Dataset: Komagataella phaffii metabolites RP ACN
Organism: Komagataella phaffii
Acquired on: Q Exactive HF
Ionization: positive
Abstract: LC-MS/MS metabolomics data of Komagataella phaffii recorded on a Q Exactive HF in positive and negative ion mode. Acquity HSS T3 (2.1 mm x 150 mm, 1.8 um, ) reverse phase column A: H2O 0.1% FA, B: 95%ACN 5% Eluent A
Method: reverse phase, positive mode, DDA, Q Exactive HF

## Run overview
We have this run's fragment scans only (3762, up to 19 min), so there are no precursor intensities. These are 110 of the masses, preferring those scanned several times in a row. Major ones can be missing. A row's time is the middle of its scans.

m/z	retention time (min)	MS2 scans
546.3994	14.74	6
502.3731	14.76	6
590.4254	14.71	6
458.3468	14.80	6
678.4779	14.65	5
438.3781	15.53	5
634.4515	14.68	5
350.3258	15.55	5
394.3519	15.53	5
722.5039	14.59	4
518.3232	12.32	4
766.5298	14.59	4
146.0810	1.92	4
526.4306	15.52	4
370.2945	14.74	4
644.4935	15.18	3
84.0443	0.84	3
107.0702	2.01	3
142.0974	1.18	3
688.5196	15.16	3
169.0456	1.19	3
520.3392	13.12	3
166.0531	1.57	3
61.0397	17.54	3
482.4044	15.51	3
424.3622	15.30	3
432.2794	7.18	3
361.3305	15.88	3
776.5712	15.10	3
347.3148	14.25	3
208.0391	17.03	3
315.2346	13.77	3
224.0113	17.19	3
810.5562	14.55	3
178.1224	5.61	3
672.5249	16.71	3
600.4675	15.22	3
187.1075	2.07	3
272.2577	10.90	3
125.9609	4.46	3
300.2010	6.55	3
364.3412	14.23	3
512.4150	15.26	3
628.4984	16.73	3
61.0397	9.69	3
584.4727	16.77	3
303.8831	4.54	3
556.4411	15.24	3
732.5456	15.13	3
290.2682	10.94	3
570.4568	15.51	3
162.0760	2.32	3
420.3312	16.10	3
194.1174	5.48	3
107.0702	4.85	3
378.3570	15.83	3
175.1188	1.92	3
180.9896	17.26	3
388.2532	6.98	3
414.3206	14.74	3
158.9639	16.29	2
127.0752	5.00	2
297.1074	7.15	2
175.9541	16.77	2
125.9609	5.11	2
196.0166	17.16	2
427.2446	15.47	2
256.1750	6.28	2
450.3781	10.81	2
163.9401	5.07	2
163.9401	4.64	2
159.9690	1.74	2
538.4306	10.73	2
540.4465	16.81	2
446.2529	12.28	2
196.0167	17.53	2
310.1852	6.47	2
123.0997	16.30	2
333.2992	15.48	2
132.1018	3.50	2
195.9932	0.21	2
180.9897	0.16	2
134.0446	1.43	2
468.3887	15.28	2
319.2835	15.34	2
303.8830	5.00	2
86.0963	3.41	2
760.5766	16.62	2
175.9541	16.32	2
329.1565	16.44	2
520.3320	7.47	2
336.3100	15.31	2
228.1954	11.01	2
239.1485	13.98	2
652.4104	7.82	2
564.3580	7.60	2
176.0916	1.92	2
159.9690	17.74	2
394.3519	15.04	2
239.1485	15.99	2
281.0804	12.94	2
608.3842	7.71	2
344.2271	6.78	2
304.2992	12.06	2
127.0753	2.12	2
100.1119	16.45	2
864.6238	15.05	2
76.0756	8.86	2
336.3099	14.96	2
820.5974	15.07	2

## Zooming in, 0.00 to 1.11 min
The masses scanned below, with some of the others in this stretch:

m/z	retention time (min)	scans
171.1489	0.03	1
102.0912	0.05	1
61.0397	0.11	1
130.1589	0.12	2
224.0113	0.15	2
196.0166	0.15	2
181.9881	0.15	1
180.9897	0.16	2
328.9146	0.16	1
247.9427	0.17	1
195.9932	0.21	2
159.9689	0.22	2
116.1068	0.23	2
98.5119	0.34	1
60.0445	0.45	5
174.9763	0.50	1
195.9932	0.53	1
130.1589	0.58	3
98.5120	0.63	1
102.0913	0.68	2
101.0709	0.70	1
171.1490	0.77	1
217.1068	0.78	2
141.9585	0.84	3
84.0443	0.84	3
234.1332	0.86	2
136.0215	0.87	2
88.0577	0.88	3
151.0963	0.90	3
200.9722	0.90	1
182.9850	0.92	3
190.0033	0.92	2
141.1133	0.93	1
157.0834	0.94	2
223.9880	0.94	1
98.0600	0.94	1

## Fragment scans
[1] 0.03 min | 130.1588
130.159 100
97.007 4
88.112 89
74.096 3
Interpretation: Ion formula C8H20N+; adduct and structure open.
Annotated peaks: 130.159 C8H20N+ precursor | 88.112 C5H14N+ loss of C3H6

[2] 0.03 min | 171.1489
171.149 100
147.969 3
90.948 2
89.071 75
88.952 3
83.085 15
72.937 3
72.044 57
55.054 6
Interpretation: Likely formula C9H18N2O ([M+H]+, ion C9H19N2O+).
Annotated peaks: 171.149 C9H19N2O+ precursor | 89.071 C3H9N2O+ loss of C6H10 | 83.085 C6H11+ loss of C3H8N2O | 72.044 C3H6NO+ loss of C6H13N | 55.054 C4H7+
Candidates for C9H18N2O [M+H]+, with the chance of each: 3-Cyclohexyl-1,1-dimethylurea, CN(C)C(=O)NC1CCCCC1: 25% | other: 75%

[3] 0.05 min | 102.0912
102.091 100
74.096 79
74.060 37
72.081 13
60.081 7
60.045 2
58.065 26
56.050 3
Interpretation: Ion formula C5H12NO+; adduct and structure open.
Annotated peaks: 102.091 C5H12NO+ precursor | 74.096 C4H12N+ loss of CO | 74.060 C3H8NO+ loss of C2H4 | 72.081 C4H10N+ loss of CH2O | 60.081 C3H10N+ loss of C2H2O | 58.065 C3H8N+ loss of C2H4O

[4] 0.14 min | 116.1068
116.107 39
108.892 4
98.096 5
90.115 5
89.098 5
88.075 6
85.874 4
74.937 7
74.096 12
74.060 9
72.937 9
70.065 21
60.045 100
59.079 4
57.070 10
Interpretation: Ion formula C6H14NO+; adduct and structure open. Likely class: Carboxylic acids and derivatives.
Annotated peaks: 116.107 C6H14NO+ precursor | 98.096 C6H12N+ loss of H2O | 88.075 C4H10NO+ loss of C2H4 | 74.096 C4H12N+ loss of C2H2O | 74.060 C3H8NO+ loss of C3H6 | 70.065 C4H8N+ loss of C2H6O | 60.045 C2H6NO+ loss of C4H8 | 57.070 C4H9+ loss of C2H5NO

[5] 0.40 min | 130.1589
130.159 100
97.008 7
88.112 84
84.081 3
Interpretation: Ion formula C8H20N+; adduct and structure open. Likely class: Organonitrogen compounds.
Annotated peaks: 130.159 C8H20N+ precursor | 88.112 C5H14N+ loss of C3H6

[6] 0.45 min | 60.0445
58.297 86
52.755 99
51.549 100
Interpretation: Ion formula C2H6NO+; adduct and structure open. Possibly formed in the source. Much of the strong signal is not assigned to this ion.

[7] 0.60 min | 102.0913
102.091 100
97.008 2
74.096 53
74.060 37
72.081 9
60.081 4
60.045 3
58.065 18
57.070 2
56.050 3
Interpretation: Ion formula C5H12NO+; adduct and structure open.
Annotated peaks: 102.091 C5H12NO+ precursor | 74.096 C4H12N+ loss of CO | 74.060 C3H8NO+ loss of C2H4 | 72.081 C4H10N+ loss of CH2O | 60.081 C3H10N+ loss of C2H2O | 60.045 C2H6NO+ loss of C3H6 | 58.065 C3H8N+ loss of C2H4O | 56.050 C3H6N+ loss of C2H6O

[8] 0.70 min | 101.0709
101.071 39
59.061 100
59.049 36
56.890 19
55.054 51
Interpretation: Likely formula C4H8N2O ([M+H]+, ion C4H9N2O+).
Annotated peaks: 101.071 C4H9N2O+ precursor | 59.061 C2H7N2+ loss of C2H2O | 59.049 C3H7O+ loss of CH2N2
Candidates for C4H8N2O [M+H]+, with the chance of each: N'-ethenylacetohydrazide, C=CNNC(C)=O: 11% | other: 89%

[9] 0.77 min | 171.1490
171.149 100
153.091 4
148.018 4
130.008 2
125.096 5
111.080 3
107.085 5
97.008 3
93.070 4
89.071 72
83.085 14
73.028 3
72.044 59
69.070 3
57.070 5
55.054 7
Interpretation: Likely formula C9H18N2O ([M+H]+, ion C9H19N2O+).
Annotated peaks: 171.149 C9H19N2O+ precursor | 125.096 C8H13O+ loss of CH6N2 | 111.080 C7H11O+ loss of C2H8N2 | 107.085 C8H11+ | 93.070 C7H9+ | 89.071 C3H9N2O+ loss of C6H10 | 83.085 C6H11+ loss of C3H8N2O | 72.044 C3H6NO+ loss of C6H13N | 69.070 C5H9+ | 57.070 C4H9+ | 55.054 C4H7+
Candidates for C9H18N2O [M+H]+, with the chance of each: 3-Cyclohexyl-1,1-dimethylurea, CN(C)C(=O)NC1CCCCC1: 25% | other: 75%

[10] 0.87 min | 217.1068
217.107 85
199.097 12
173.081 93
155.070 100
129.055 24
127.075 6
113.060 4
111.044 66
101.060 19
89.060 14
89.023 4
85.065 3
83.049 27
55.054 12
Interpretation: Ion formula C10H17O5+; adduct and structure open.
Annotated peaks: 217.107 C10H17O5+ precursor | 199.097 C10H15O4+ loss of H2O | 173.081 C8H13O4+ loss of C2H4O | 155.070 C8H11O3+ loss of C2H6O2 | 129.055 C6H9O3+ loss of C4H8O2 | 127.075 C7H11O2+ loss of C3H6O3 | 111.044 C6H7O2+ | 101.060 C5H9O2+ | 89.060 C4H9O2+ | 83.049 C5H7O+ | 55.054 C4H7+

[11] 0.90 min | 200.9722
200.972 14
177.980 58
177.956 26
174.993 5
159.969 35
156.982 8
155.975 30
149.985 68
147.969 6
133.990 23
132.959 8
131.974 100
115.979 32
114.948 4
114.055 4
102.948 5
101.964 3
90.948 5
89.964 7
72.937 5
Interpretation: Likely inorganic or metal-containing ion.

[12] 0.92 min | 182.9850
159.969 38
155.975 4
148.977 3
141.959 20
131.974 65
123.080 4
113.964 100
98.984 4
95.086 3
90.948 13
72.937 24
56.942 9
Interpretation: Likely inorganic or metal-containing ion.

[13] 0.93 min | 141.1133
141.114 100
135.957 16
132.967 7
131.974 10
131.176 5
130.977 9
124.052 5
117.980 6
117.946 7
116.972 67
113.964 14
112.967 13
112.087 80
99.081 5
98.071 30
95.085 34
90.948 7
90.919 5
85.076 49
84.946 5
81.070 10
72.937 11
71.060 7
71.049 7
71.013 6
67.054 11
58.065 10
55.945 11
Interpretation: Likely formula C6H12N4 ([M+H]+, ion C6H13N4+).

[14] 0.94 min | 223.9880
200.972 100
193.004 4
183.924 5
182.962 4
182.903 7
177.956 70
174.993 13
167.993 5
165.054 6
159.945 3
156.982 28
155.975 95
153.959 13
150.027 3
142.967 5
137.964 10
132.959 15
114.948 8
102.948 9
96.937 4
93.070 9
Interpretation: Likely inorganic or metal-containing ion.

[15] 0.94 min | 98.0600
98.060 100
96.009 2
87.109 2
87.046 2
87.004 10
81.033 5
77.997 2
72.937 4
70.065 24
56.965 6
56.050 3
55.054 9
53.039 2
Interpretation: Ion formula C5H8NO+; adduct and structure open.
Annotated peaks: 98.060 C5H8NO+ precursor | 81.033 C5H5O+ loss of NH3 | 70.065 C4H8N+ loss of CO | 56.050 C3H6N+ loss of C2H2O | 55.054 C4H7+ loss of HNCO | 53.039 C4H5+ loss of CH3NO

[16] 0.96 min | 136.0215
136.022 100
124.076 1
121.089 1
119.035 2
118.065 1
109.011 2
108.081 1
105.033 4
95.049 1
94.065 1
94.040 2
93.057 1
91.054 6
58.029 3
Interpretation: Best ion formula, uncertain: C7H6NS+.

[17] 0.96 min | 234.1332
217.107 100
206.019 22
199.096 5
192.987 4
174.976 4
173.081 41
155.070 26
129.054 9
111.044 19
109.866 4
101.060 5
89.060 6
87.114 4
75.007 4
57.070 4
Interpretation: Ion formula C10H20NO5+; adduct and structure open.
Annotated peaks: 217.107 C10H17O5+ loss of NH3 | 199.096 C10H15O4+ loss of H2O + NH3 | 173.081 C8H13O4+ loss of C2H7NO | 155.070 C8H11O3+ | 129.054 C6H9O3+ | 111.044 C6H7O2+ | 101.060 C5H9O2+ | 89.060 C4H9O2+ | 57.070 C4H9+

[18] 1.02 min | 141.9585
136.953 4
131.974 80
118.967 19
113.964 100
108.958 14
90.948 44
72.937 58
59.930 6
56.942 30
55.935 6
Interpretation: Likely inorganic or metal-containing ion.

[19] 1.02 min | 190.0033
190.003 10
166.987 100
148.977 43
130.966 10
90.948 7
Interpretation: Likely inorganic or metal-containing ion.

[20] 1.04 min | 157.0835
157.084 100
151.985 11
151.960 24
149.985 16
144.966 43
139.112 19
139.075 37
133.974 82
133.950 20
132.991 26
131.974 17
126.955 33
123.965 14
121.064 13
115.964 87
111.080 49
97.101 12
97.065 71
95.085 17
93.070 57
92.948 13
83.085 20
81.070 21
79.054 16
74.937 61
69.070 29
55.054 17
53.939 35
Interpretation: Ion formula C6H14NaO3+; adduct and structure open. This ion alone may not settle the call. Much of the strong signal is not assigned to this ion.

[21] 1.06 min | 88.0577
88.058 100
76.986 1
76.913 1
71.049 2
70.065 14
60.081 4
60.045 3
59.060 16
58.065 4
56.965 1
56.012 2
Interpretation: Formula: undetermined. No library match.

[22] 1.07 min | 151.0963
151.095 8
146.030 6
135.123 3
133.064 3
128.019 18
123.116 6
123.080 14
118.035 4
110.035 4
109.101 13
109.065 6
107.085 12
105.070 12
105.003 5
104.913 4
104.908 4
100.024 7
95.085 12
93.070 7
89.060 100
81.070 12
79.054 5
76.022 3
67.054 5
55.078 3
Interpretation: [M+H]+ of C6H14O4; a weak lead is Triethylene glycol, OCCOCCOCCO or something close to it.
Annotated peaks: 151.095 C6H15O4+ precursor | 89.060 C4H9O2+ loss of C2H6O2 | 79.054 C6H7+ | 67.054 C5H7+
Candidates for C6H14O4 [M+H]+, with the chance of each: Triethylene glycol, OCCOCCOCCO: 43% | other: 57%

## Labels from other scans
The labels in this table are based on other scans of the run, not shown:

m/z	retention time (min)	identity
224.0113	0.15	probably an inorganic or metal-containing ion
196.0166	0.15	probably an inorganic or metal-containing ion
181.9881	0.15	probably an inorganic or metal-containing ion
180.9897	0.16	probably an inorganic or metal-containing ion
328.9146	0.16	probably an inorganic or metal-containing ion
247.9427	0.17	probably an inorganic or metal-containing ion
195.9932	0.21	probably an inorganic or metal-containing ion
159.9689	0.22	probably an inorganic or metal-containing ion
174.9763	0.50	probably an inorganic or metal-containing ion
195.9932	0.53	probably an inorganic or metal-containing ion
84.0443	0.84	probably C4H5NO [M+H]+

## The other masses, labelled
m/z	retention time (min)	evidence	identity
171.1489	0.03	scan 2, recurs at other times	probably C9H18N2O [M+H]+ (perhaps background, or a peak's tail)
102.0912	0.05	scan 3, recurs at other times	C5H12NO+ (perhaps background, or a peak's tail)
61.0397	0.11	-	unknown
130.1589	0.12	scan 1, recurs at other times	C8H20N+ (perhaps background, or a peak's tail)
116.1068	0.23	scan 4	C6H14NO+
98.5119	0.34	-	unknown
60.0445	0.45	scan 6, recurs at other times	probably C2H6NO+ (the spectrum may be mixed) (perhaps background, or a peak's tail)
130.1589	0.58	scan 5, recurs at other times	C8H20N+ (perhaps background, or a peak's tail)
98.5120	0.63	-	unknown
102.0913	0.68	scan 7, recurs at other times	C5H12NO+ (perhaps background, or a peak's tail)
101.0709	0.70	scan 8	probably C4H8N2O [M+H]+
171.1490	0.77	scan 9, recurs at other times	probably C9H18N2O [M+H]+ (perhaps background, or a peak's tail)
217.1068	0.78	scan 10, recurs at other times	C10H17O5+ (perhaps background, or a peak's tail)
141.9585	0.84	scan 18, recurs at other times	probably an inorganic or metal-containing ion (perhaps background, or a peak's tail)
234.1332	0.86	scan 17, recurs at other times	C10H20NO5+ (perhaps background, or a peak's tail)
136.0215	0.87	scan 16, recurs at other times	tentatively C7H6NS+ (perhaps background, or a peak's tail)
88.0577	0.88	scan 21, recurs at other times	unknown (perhaps background, or a peak's tail)
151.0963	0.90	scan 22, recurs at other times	tentatively Triethylene glycol or an isomer, C6H14O4 [M+H]+, usually a lab contaminant (perhaps background, or a peak's tail)
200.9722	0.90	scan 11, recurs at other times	probably an inorganic or metal-containing ion (perhaps background, or a peak's tail)
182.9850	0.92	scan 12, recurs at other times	probably an inorganic or metal-containing ion (perhaps background, or a peak's tail)
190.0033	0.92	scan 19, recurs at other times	probably an inorganic or metal-containing ion (perhaps background, or a peak's tail)
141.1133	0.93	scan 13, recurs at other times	probably C6H12N4 [M+H]+ (perhaps background, or a peak's tail)
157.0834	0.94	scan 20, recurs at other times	probably C6H14NaO3+ (the spectrum may be mixed) (perhaps background, or a peak's tail)
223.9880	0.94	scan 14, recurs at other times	probably an inorganic or metal-containing ion (perhaps background, or a peak's tail)
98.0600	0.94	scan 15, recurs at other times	C5H8NO+ (perhaps background, or a peak's tail)